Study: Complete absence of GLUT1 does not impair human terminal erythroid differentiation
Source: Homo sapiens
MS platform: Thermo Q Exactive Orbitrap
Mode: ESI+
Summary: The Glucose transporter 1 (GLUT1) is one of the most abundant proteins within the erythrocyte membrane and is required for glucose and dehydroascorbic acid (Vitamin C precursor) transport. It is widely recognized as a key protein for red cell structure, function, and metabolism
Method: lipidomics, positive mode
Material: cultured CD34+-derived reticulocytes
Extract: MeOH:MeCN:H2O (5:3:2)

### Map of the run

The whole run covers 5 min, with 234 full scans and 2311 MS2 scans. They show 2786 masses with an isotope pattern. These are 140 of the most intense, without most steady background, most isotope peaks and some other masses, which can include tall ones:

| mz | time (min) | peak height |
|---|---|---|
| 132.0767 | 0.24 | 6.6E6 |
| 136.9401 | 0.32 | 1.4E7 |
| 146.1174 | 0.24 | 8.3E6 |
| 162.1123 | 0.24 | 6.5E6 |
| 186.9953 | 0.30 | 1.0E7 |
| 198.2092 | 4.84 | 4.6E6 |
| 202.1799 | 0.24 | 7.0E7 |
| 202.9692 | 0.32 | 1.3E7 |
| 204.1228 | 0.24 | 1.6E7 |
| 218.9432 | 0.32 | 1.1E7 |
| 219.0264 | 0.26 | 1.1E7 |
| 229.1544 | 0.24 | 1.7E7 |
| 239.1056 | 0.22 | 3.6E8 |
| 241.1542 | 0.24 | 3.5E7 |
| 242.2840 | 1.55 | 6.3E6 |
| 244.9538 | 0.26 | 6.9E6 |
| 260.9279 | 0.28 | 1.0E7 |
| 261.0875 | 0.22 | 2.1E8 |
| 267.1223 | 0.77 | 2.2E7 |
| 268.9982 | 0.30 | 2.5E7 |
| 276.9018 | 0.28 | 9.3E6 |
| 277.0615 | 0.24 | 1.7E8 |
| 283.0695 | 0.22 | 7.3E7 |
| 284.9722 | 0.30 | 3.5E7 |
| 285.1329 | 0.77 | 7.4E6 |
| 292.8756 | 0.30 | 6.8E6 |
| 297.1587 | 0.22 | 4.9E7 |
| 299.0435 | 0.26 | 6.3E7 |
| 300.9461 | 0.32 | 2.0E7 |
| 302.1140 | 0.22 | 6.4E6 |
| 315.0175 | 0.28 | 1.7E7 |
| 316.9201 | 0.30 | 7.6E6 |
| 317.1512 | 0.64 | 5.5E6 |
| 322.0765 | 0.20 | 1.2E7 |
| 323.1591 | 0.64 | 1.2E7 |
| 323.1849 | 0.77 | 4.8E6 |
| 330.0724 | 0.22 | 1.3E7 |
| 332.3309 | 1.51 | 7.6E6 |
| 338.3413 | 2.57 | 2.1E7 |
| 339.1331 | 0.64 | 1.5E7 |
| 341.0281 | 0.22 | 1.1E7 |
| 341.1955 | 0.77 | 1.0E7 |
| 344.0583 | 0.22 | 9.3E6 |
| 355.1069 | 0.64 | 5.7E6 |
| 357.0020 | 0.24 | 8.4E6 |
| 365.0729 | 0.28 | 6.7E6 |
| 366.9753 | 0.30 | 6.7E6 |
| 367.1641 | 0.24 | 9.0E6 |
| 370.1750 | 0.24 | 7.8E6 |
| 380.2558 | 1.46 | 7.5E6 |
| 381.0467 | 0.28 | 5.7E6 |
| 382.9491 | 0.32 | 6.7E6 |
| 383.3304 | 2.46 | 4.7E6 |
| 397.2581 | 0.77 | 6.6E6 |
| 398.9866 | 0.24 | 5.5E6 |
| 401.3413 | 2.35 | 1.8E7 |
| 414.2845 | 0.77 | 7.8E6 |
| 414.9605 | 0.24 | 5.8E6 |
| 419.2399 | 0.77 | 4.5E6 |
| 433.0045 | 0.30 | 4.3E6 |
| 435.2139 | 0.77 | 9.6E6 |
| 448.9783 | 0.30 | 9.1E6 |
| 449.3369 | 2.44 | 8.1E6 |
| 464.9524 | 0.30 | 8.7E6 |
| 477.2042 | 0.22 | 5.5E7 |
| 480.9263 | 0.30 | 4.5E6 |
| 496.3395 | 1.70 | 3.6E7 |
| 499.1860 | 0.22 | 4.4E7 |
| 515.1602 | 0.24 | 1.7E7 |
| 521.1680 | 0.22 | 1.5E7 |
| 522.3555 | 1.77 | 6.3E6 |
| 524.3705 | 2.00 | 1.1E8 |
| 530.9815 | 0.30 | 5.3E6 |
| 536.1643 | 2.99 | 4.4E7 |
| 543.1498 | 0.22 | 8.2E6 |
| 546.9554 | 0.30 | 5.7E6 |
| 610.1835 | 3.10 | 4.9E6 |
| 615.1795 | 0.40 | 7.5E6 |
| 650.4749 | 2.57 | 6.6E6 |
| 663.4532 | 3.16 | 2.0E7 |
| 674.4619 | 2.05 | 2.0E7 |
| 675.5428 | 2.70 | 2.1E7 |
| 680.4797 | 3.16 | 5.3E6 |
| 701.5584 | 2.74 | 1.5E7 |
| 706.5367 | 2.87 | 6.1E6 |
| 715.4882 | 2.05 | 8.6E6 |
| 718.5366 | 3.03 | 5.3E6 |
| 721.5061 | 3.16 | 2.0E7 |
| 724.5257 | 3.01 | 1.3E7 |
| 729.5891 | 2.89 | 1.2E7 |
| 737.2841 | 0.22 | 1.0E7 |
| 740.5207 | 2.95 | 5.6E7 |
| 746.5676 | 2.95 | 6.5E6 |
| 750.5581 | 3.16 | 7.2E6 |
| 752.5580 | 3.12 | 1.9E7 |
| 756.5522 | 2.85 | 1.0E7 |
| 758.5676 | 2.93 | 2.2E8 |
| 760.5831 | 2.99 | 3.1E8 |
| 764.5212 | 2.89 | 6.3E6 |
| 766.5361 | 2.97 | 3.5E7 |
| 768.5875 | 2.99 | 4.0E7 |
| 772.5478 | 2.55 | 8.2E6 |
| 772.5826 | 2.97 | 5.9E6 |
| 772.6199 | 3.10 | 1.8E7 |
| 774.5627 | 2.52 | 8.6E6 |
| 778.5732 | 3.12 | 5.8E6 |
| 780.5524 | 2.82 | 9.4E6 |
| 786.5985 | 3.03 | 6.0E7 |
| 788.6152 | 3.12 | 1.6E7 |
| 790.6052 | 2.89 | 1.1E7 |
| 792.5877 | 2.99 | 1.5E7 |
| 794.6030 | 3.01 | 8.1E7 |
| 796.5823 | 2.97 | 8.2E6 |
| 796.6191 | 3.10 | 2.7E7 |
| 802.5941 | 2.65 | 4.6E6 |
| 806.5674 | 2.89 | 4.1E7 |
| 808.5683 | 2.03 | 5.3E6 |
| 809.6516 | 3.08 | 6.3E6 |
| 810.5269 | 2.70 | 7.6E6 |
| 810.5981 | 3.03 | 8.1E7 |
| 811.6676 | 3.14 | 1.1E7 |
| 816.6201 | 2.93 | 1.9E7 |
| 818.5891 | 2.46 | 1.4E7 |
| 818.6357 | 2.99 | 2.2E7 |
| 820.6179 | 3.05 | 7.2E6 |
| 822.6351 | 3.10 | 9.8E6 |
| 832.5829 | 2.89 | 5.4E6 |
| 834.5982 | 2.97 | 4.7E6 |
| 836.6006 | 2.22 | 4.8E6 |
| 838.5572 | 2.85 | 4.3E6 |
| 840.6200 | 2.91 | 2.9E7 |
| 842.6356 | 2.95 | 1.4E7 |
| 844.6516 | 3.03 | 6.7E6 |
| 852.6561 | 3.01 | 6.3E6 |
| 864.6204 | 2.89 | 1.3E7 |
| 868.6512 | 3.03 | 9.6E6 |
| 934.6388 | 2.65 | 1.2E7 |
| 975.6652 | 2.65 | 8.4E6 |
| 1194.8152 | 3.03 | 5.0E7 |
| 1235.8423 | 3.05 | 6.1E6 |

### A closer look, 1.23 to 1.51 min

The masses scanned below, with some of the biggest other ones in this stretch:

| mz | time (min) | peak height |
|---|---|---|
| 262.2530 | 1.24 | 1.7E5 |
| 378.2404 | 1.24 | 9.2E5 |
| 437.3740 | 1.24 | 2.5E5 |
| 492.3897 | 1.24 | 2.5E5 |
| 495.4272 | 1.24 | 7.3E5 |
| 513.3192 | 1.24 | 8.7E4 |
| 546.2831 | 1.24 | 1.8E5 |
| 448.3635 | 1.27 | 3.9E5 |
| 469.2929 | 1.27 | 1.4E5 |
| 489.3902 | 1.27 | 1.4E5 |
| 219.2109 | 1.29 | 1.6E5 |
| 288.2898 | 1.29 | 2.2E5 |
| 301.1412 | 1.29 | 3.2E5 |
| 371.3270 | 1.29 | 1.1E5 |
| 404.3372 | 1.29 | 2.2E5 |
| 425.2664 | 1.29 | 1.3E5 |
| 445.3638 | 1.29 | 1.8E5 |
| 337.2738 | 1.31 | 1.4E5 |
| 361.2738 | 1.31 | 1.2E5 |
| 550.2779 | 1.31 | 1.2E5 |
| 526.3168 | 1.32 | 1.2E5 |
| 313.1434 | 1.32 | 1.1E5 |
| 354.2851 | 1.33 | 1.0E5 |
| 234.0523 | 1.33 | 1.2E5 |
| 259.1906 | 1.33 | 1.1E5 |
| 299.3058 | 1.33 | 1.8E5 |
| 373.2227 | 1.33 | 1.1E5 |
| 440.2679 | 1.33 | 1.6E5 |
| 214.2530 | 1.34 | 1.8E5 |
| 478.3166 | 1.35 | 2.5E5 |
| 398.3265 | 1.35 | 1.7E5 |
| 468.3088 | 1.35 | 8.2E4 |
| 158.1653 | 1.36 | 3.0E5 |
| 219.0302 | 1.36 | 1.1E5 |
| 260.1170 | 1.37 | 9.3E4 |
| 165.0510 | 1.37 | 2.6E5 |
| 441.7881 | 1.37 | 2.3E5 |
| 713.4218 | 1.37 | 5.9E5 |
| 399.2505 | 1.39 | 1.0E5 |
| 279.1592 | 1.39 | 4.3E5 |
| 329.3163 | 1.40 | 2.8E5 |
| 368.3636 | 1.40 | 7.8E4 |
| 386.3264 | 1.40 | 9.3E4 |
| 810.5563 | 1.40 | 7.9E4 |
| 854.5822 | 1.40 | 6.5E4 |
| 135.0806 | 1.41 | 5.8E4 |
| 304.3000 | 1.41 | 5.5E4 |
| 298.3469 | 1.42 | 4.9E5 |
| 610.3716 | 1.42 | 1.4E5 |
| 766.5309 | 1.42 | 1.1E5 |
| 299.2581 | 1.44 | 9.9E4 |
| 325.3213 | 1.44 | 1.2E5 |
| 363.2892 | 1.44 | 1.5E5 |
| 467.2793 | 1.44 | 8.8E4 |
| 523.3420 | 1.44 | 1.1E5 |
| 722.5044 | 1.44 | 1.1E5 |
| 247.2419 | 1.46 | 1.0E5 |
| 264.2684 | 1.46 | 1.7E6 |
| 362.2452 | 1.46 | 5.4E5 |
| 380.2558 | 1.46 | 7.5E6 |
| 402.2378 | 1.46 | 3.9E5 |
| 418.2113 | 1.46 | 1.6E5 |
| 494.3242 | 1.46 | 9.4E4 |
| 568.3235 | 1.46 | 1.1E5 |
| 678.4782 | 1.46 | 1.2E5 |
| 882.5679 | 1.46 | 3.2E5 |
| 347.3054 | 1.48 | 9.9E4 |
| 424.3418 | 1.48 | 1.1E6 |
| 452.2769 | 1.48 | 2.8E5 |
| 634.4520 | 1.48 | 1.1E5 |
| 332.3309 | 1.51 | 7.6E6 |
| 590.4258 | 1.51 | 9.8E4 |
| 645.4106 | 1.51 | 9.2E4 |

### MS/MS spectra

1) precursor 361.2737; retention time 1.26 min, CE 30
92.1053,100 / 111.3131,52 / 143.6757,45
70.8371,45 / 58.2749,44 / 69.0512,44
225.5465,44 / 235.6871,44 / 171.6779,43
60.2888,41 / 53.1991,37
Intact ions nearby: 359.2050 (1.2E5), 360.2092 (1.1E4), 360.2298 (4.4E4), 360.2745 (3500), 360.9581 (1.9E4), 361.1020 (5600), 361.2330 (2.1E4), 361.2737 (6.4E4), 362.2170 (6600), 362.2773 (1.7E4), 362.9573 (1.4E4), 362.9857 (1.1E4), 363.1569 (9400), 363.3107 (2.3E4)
Composition C23H37O3+; not identified further. This scan alone may not settle the call. Some main peaks are unassigned, so the spectrum may be mixed.

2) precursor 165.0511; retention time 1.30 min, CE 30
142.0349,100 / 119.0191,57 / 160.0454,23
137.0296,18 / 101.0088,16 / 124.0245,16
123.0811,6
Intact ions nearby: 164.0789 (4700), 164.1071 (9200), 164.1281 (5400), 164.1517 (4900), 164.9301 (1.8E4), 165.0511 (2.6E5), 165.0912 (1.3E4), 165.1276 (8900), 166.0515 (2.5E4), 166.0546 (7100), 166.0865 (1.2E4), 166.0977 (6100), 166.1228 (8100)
Probably not a sample metabolite as such: magnesium adduct ion, MgC6H9N2O2+.

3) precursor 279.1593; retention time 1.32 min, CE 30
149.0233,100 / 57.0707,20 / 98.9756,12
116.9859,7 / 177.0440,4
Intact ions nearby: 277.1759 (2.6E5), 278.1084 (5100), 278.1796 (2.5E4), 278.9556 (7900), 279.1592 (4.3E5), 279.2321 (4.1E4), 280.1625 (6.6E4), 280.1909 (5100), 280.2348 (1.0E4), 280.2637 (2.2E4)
Tentatively MEHP, CCCCC(CC)COC(=O)c1ccccc1C(=O)O (C16H22O4, [M+H]+). Class: Benzene and substituted derivatives.
Possible structures for C16H22O4 [M+H]+ (probability): MEHP, CCCCC(CC)COC(=O)c1ccccc1C(=O)O, p=0.55; Dibutyl phthalate, CCCCOC(=O)c1ccccc1C(=O)OCCCC, p=0.08; Octyl hydrogen phthalate, CCCCCCCCOC(=O)c1ccccc1C(=O)O, p=0.06; Diisobutyl phthalate, CC(C)COC(=O)c1ccccc1C(=O)OCC(C)C, p=0.04; none of these, p=0.27
Assigned peaks: 149.0233 C8H5O3+; 57.0707 C4H9+

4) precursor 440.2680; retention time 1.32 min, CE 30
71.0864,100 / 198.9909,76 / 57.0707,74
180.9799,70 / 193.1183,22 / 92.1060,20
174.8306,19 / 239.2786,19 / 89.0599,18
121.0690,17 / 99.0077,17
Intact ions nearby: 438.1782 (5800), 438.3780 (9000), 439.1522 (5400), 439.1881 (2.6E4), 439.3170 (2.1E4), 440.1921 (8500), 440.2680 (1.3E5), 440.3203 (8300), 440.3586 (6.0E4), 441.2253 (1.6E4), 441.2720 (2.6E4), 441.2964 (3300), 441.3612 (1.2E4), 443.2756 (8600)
Level 3: C20H38O7S | [M+NH4]+ | Docusate or isomer | CCCCC(CC)COC(=O)CC(C(=O)OCC(CC)CCCC)S(=O)(=O)O.
Assigned peaks: 198.9909 C4H7O7S+; 180.9799 C4H5O6S+; 99.0077 C4H3O3+; 71.0864 C5H11+; 57.0707 C4H9+

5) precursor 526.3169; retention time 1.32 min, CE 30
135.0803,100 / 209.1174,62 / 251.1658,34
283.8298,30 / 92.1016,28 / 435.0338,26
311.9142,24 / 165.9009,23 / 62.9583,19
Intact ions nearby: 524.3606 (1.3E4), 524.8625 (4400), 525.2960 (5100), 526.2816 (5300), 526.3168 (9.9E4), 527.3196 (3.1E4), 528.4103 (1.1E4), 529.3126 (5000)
Ion C31H44NO6+, likely [M+NH4]+ of C31H40O6; structure open. This scan alone may not settle the call.
Possible structures for C31H40O6 [M+NH4]+ (probability): CC(C)OCC(O)COc1ccc(C(C)(C)c2ccc(OCC(O)COCc3ccccc3)cc2)cc1 (in silico), p=0.17; none of these, p=0.83
Assigned peaks: 251.1658 C15H23O3+; 209.1174 C12H17O3+; 135.0803 C9H11O+

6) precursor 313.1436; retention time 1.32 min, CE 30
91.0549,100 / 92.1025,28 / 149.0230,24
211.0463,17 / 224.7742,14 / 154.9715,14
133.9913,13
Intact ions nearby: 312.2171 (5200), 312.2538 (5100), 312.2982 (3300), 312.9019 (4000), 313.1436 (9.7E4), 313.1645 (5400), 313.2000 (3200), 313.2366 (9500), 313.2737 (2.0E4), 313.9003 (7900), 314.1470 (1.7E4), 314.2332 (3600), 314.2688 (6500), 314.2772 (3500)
[M+H]+ of C19H20O4; a weak lead is Benzyl butyl phthalate, CCCCOC(=O)c1ccccc1C(=O)OCc1ccccc1 or something close to it. Class: Benzene and substituted derivatives. This scan alone may not settle the call.
Assigned peaks: 149.0230 C8H5O3+; 91.0549 C7H7+

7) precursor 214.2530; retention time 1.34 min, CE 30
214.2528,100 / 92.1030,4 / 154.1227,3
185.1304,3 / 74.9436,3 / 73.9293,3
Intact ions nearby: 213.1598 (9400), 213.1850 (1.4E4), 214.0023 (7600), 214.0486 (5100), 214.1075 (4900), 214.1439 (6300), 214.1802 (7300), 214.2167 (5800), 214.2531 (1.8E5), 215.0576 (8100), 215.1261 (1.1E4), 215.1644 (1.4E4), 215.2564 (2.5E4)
Composition C14H32N+; not identified further.

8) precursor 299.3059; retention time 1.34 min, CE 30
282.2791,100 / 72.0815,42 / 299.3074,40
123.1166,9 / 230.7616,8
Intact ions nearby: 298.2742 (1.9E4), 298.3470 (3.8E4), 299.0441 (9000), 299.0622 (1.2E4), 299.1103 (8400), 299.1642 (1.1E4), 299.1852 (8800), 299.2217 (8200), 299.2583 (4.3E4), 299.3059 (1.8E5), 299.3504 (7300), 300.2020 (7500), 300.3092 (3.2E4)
Likely N-(4-aminobutyl)tetradecanamide, CCCCCCCCCCCCCC(=O)NCCCCN or a close isomer (C18H38N2O, [M+H]+).
Possible structures for C18H38N2O [M+H]+ (probability): N-(4-aminobutyl)tetradecanamide, CCCCCCCCCCCCCC(=O)NCCCCN, p=0.28; none of these, p=0.72
Assigned peaks: 299.3074 C18H39N2O+ (precursor); 282.2791 C18H36NO+ loss of NH3; 123.1166 C9H15+; 72.0815 C4H10N+

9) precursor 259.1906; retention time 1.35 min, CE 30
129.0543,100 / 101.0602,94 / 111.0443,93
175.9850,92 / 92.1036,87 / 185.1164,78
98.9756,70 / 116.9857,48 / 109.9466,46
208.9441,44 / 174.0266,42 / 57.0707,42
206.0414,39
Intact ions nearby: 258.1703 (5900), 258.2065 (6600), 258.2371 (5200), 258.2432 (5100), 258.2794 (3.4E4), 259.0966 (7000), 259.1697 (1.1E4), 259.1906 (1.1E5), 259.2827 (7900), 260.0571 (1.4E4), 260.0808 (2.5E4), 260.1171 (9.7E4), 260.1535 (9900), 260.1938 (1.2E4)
[M+H]+ of C14H26O4; a weak lead is dibutyladipate, CCCCOC(=O)CCCCC(=O)OCCCC or something close to it. Some main peaks are unassigned, so the spectrum may be mixed.

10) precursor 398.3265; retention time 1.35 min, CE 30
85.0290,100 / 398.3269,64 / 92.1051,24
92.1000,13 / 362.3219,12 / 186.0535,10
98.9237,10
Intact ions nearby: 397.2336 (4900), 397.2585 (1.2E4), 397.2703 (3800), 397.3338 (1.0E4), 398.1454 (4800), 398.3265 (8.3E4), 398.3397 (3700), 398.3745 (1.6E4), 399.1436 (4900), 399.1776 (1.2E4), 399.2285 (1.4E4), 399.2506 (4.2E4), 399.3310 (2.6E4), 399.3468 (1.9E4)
Ion formula probably C23H44NO4+. Class: Fatty Acyls.
Assigned peaks: 398.3269 C23H44NO4+ (precursor); 85.0290 C4H5O2+

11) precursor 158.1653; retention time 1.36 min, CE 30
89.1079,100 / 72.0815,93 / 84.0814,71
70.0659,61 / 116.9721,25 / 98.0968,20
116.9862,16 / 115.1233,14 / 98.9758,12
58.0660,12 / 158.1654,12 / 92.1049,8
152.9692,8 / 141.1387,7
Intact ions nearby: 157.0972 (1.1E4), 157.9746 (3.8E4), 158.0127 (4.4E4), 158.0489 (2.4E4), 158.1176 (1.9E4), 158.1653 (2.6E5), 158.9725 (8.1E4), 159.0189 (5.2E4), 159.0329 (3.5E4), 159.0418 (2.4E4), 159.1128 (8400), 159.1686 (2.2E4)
Ion C8H20N3+, likely [M+H]+ of C8H19N3; structure open. Class: Organonitrogen compounds.
Possible structures for C8H19N3 [M+H]+ (probability): NCC=CCNCCCCN (in silico), p=0.15; CNCCCNCC=CCN (in silico), p=0.03; none of these, p=0.82
Assigned peaks: 158.1654 C8H20N3+ (precursor); 141.1387 C8H17N2+ loss of NH3; 115.1233 C6H15N2+ loss of C2H5N; 98.0968 C6H12N+ loss of C2H8N2; 89.1079 C4H13N2+ loss of C4H7N; 84.0814 C5H10N+ loss of C3H10N2; 72.0815 C4H10N+ loss of C4H10N2; 70.0659 C4H8N+ loss of C4H12N2; 58.0660 C3H8N+

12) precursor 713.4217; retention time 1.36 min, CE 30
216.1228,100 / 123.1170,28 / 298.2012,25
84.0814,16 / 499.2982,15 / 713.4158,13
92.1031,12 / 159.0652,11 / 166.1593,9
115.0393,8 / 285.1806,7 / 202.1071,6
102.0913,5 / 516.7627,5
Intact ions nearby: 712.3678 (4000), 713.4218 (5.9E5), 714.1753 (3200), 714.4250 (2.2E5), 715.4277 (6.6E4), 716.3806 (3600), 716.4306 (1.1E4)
Ion formula probably C36H61N2O12+.
Assigned peaks: 713.4158 C36H61N2O12+ (precursor); 298.2012 C16H28NO4+; 285.1806 C14H25N2O4+; 216.1228 C10H18NO4+; 202.1071 C9H16NO4+; 166.1593 C11H20N+; 159.0652 C7H11O4+; 123.1170 C9H15+; 115.0393 C5H7O3+; 102.0913 C5H12NO+; 84.0814 C5H10N+

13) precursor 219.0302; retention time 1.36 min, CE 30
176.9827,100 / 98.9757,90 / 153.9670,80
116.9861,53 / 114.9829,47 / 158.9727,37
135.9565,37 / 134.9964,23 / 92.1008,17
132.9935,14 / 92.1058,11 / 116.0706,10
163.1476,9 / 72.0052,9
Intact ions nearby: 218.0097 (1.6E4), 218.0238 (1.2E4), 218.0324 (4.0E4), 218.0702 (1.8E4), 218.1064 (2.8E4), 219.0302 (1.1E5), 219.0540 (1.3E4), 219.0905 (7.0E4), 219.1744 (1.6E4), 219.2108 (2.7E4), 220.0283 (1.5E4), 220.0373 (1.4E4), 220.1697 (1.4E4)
Reads as inorganic or metal-containing ion. The spectrum may be mixed.

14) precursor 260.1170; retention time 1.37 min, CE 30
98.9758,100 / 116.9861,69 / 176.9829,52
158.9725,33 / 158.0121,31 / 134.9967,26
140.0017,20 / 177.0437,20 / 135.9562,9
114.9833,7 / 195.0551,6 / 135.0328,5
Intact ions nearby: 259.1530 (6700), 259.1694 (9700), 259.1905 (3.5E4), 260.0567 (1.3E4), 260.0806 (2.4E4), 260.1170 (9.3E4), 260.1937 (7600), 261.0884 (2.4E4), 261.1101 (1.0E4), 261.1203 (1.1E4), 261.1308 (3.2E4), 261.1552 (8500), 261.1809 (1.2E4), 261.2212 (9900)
Probably not a sample metabolite as such: calcium adduct ion, CaC10H22NO4+.

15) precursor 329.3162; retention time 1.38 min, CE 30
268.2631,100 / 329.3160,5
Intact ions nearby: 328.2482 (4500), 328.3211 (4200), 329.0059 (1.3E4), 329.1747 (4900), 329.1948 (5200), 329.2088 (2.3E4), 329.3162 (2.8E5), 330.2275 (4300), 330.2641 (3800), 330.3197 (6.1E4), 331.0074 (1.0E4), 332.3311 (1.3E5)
Ion formula probably C19H41N2O2+.

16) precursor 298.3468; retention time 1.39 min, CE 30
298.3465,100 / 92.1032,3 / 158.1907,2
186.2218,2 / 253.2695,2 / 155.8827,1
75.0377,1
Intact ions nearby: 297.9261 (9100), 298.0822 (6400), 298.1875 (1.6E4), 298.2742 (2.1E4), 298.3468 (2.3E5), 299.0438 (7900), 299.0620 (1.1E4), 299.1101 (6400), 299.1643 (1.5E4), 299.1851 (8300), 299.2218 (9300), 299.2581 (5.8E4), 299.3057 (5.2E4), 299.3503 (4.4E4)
Ion formula probably C20H44N+.

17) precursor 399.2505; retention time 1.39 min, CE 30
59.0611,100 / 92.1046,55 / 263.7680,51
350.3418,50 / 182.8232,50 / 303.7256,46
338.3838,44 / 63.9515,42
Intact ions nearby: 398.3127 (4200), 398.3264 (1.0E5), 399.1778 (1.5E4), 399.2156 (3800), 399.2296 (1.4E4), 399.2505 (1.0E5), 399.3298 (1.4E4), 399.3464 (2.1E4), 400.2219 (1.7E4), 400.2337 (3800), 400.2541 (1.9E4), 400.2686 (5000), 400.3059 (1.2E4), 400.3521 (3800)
Composition C18H40O7P+; not identified further. This scan alone may not settle the call. Some main peaks are unassigned, so the spectrum may be mixed.

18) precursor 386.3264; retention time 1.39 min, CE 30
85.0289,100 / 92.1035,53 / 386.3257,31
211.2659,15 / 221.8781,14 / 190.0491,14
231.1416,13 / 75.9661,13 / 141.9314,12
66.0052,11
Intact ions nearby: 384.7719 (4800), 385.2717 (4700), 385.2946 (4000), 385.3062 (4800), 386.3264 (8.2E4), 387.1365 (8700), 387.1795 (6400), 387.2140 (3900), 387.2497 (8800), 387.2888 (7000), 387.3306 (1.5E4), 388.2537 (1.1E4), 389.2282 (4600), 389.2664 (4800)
Ion formula probably C22H44NO4+.

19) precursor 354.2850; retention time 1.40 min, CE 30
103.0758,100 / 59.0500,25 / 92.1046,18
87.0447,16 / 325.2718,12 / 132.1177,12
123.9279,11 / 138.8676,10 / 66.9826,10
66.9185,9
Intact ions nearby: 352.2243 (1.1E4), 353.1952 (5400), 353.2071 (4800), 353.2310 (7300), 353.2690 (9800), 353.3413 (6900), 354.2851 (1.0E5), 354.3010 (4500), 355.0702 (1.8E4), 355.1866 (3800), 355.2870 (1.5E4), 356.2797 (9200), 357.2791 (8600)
Ion formula probably C17H40NO6+. Class: Organooxygen compounds. This scan alone may not settle the call.
Possible structures for C17H36O6 [M+NH4]+ (probability): CCCCCCOCCOCCOCCOCCOCCOC, p=0.14; none of these, p=0.86
Assigned peaks: 103.0758 C5H11O2+; 87.0447 C4H7O2+; 59.0500 C3H7O+

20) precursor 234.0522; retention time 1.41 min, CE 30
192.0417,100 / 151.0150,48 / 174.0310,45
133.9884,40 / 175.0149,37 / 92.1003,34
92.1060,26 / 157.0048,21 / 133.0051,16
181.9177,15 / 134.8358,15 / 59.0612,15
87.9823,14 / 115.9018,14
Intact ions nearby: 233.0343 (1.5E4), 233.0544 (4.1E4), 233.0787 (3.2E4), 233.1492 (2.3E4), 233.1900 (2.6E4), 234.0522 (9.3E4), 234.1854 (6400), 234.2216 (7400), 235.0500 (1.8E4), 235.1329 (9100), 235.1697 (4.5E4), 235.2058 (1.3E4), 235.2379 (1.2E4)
Neutral losses: C2H2O to 192.0417, C2H4O2 to 174.0310. No confident formula. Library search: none.

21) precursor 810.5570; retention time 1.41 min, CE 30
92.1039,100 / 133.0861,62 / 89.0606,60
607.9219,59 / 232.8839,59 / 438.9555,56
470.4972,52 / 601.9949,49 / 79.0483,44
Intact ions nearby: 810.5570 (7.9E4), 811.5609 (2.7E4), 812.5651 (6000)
Composition C41H80NO14+; not identified further. This scan alone may not settle the call. Some main peaks are unassigned, so the spectrum may be mixed.

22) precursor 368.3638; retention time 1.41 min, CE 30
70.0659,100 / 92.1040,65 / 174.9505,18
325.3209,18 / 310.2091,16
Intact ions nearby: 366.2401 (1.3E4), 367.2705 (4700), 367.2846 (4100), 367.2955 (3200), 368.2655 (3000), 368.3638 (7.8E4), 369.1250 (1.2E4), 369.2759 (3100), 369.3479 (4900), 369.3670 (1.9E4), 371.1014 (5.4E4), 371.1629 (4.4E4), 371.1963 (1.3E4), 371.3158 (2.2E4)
Ion formula probably C22H46N3O+. This ion alone may not settle the call.

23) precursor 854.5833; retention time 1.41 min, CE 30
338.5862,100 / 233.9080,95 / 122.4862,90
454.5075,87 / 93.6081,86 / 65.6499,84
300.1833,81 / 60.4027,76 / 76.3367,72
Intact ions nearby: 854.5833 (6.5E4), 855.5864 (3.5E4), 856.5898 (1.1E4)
Ion formula probably C43H84NO15+. This scan alone may not settle the call. Some main peaks are unassigned, so the spectrum may be mixed.

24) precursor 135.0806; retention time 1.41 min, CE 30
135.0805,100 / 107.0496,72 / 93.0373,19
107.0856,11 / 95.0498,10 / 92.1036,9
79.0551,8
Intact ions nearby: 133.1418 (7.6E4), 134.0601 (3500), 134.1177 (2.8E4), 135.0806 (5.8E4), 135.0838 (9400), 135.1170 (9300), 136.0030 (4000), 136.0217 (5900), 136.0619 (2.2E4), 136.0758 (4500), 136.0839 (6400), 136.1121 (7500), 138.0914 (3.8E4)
Composition C9H11O+; not identified further. Class: Phenol ethers. Possibly formed in the source.
Assigned peaks: 135.0805 C9H11O+ (precursor); 107.0856 C8H11+ loss of CO; 107.0496 C7H7O+ loss of C2H4; 95.0498 C6H7O+ loss of C3H4; 79.0551 C6H7+ loss of C3H4O

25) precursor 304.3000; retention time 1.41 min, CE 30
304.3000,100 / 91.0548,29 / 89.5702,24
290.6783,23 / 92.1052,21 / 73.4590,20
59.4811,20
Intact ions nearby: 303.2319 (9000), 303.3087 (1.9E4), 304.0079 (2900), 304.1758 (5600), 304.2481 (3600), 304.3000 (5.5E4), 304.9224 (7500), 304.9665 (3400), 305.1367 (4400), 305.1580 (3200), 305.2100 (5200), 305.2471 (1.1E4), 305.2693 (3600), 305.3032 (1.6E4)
Composition C21H38N+; not identified further. This scan alone may not settle the call.

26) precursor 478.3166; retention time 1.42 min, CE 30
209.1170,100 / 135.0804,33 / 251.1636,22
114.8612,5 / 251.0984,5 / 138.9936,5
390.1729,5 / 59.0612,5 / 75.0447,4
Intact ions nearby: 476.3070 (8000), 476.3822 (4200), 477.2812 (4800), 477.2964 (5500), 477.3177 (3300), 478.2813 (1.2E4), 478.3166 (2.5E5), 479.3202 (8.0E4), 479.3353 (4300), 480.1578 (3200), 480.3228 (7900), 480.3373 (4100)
Tentatively CC(C)OCC(O)COc1ccc(C(C)(C)c2ccc(OCC(O)COC(C)C)cc2)cc1 (C27H40O6, [M+NH4]+). Class: Benzene and substituted derivatives.
Possible structures for C27H40O6 [M+NH4]+ (probability): CC(C)OCC(O)COc1ccc(C(C)(C)c2ccc(OCC(O)COC(C)C)cc2)cc1, p=0.59; none of these, p=0.41
Assigned peaks: 209.1170 C12H17O3+; 135.0804 C9H11O+; 75.0447 C3H7O2+

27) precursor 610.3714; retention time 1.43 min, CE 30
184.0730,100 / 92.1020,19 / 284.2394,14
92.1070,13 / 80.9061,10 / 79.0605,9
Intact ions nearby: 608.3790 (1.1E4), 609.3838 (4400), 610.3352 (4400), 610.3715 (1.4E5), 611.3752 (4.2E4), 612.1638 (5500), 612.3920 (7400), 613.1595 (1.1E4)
A weak lead: PC 21:1;O2, C29H56NO10P, [M+H]+.
Assigned peaks: 284.2394 C20H30N+; 184.0730 C5H15NO4P+

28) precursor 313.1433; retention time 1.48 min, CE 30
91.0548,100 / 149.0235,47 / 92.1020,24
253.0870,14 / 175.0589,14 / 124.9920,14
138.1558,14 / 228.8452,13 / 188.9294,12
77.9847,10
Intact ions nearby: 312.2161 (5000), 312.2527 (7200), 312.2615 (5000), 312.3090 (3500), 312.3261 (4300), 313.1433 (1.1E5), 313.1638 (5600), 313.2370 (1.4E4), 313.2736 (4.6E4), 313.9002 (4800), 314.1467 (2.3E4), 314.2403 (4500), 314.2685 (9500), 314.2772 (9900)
[M+H]+ of C19H20O4; a weak lead is Benzyl butyl phthalate, CCCCOC(=O)c1ccccc1C(=O)OCc1ccccc1 or something close to it. Class: Benzene and substituted derivatives. This scan alone may not settle the call.
Possible structures for C19H20O4 [M+H]+ (probability): Benzyl butyl phthalate, CCCCOC(=O)c1ccccc1C(=O)OCc1ccccc1, p=0.42; none of these, p=0.58
Assigned peaks: 253.0870 C16H13O3+ loss of C3H8O; 149.0235 C8H5O3+; 91.0548 C7H7+

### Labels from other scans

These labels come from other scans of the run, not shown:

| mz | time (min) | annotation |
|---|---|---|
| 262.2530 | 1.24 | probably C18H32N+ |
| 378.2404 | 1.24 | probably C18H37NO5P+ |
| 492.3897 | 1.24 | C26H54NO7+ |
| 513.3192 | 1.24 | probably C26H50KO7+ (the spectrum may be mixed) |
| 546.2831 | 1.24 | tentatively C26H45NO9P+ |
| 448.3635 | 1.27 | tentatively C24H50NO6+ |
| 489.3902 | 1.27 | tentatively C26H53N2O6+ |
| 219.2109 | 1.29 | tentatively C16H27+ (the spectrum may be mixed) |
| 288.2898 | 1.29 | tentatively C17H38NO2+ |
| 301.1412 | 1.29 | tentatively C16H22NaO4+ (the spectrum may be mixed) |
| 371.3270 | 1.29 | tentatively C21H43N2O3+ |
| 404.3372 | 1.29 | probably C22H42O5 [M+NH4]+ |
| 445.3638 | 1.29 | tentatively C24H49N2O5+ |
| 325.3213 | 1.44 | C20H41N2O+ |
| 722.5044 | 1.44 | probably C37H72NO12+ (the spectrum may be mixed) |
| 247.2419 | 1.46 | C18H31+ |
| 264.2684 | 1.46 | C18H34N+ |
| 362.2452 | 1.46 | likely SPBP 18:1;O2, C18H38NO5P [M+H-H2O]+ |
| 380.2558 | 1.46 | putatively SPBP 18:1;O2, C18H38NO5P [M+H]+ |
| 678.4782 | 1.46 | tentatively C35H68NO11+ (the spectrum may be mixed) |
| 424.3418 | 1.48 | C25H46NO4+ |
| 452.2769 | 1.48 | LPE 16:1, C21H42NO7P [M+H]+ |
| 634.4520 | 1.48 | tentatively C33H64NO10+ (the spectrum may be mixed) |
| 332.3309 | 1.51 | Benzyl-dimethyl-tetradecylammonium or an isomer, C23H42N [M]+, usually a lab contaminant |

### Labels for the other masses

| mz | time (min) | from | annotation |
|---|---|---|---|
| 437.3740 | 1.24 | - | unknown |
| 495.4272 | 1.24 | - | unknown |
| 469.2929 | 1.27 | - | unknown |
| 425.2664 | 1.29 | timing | probably [M+K]+ of the molecule that gives 404.3372 (C22H42O5) |
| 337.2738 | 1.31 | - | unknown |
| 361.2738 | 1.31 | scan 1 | probably C23H37O3+ (the spectrum may be mixed) |
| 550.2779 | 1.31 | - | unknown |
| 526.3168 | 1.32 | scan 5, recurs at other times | probably C31H40O6 [M+NH4]+ (perhaps background, or a peak's tail) |
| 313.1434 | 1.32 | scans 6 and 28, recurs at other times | tentatively Benzyl butyl phthalate or an isomer, C19H20O4 [M+H]+, usually a lab contaminant (perhaps background, or a peak's tail) |
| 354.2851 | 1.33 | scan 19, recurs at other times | tentatively C17H40NO6+ (perhaps background, or a peak's tail) |
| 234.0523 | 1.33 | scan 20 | unknown |
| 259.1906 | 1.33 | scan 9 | tentatively dibutyladipate or an isomer, C14H26O4 [M+H]+ (the spectrum may be mixed), usually a lab contaminant |
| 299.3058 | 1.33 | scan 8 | likely N-(4-aminobutyl)tetradecanamide or an isomer, C18H38N2O [M+H]+ |
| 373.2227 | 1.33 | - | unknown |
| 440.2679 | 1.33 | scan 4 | tentatively Docusate or an isomer, C20H38O7S [M+NH4]+, usually a lab contaminant |
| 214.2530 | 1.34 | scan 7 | probably C14H32N+ |
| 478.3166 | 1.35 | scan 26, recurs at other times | tentatively CC(C)OCC(O)COc1ccc(C(C)(C)c2ccc(OCC(O)COC(C)C)cc2)cc1, C27H40O6 [M+NH4]+, usually a lab contaminant (perhaps background, or a peak's tail) |
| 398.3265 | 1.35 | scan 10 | tentatively C23H44NO4+ |
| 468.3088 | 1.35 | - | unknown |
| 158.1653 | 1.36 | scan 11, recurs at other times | probably C8H19N3 [M+H]+ (perhaps background, or a peak's tail) |
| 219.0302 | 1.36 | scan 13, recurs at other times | probably an inorganic or metal-containing ion (perhaps background, or a peak's tail) |
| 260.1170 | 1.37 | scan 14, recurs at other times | probably a calcium adduct ion (perhaps background, or a peak's tail) |
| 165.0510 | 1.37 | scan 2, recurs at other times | probably a magnesium adduct ion (perhaps background, or a peak's tail) |
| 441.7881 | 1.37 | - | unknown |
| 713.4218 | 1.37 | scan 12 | tentatively C36H61N2O12+ |
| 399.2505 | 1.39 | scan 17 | probably C18H40O7P+ (the spectrum may be mixed) |
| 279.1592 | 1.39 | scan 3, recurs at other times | tentatively MEHP, C16H22O4 [M+H]+, usually a lab contaminant (perhaps background, or a peak's tail) |
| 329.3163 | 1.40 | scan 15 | tentatively C19H41N2O2+ |
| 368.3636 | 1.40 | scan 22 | tentatively C22H46N3O+ |
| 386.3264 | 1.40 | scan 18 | tentatively C22H44NO4+ |
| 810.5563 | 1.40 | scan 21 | probably C41H80NO14+ (the spectrum may be mixed) |
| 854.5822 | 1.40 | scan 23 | tentatively C43H84NO15+ (the spectrum may be mixed) |
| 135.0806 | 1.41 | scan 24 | C9H11O+ |
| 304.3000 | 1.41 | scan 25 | probably C21H38N+ |
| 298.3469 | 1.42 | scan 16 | tentatively C20H44N+ |
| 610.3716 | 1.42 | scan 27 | tentatively PC 21:1;O2, C29H56NO10P [M+H]+ |
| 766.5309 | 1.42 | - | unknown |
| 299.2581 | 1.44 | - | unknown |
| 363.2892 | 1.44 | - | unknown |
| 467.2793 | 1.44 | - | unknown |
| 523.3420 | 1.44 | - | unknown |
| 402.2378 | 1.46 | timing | probably [M+Na]+ of the molecule that gives 380.2558 (putatively SPBP 18:1;O2) |
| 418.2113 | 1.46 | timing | probably [M+K]+ of the molecule that gives 380.2558 (putatively SPBP 18:1;O2) |
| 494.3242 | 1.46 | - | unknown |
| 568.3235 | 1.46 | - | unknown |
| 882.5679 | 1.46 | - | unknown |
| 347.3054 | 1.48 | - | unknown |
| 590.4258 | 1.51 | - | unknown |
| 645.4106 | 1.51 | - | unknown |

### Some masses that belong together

- At 1.29 min, 2 masses probably come from one molecule, C22H42O5: 404.3372 [M+NH4]+ and 425.2664 [M+K]+.
- At 1.46 min, 3 masses probably come from one molecule, putatively SPBP 18:1;O2 (C18H38NO5P): 380.2558 [M+H]+, 402.2378 [M+Na]+ and 418.2113 [M+K]+.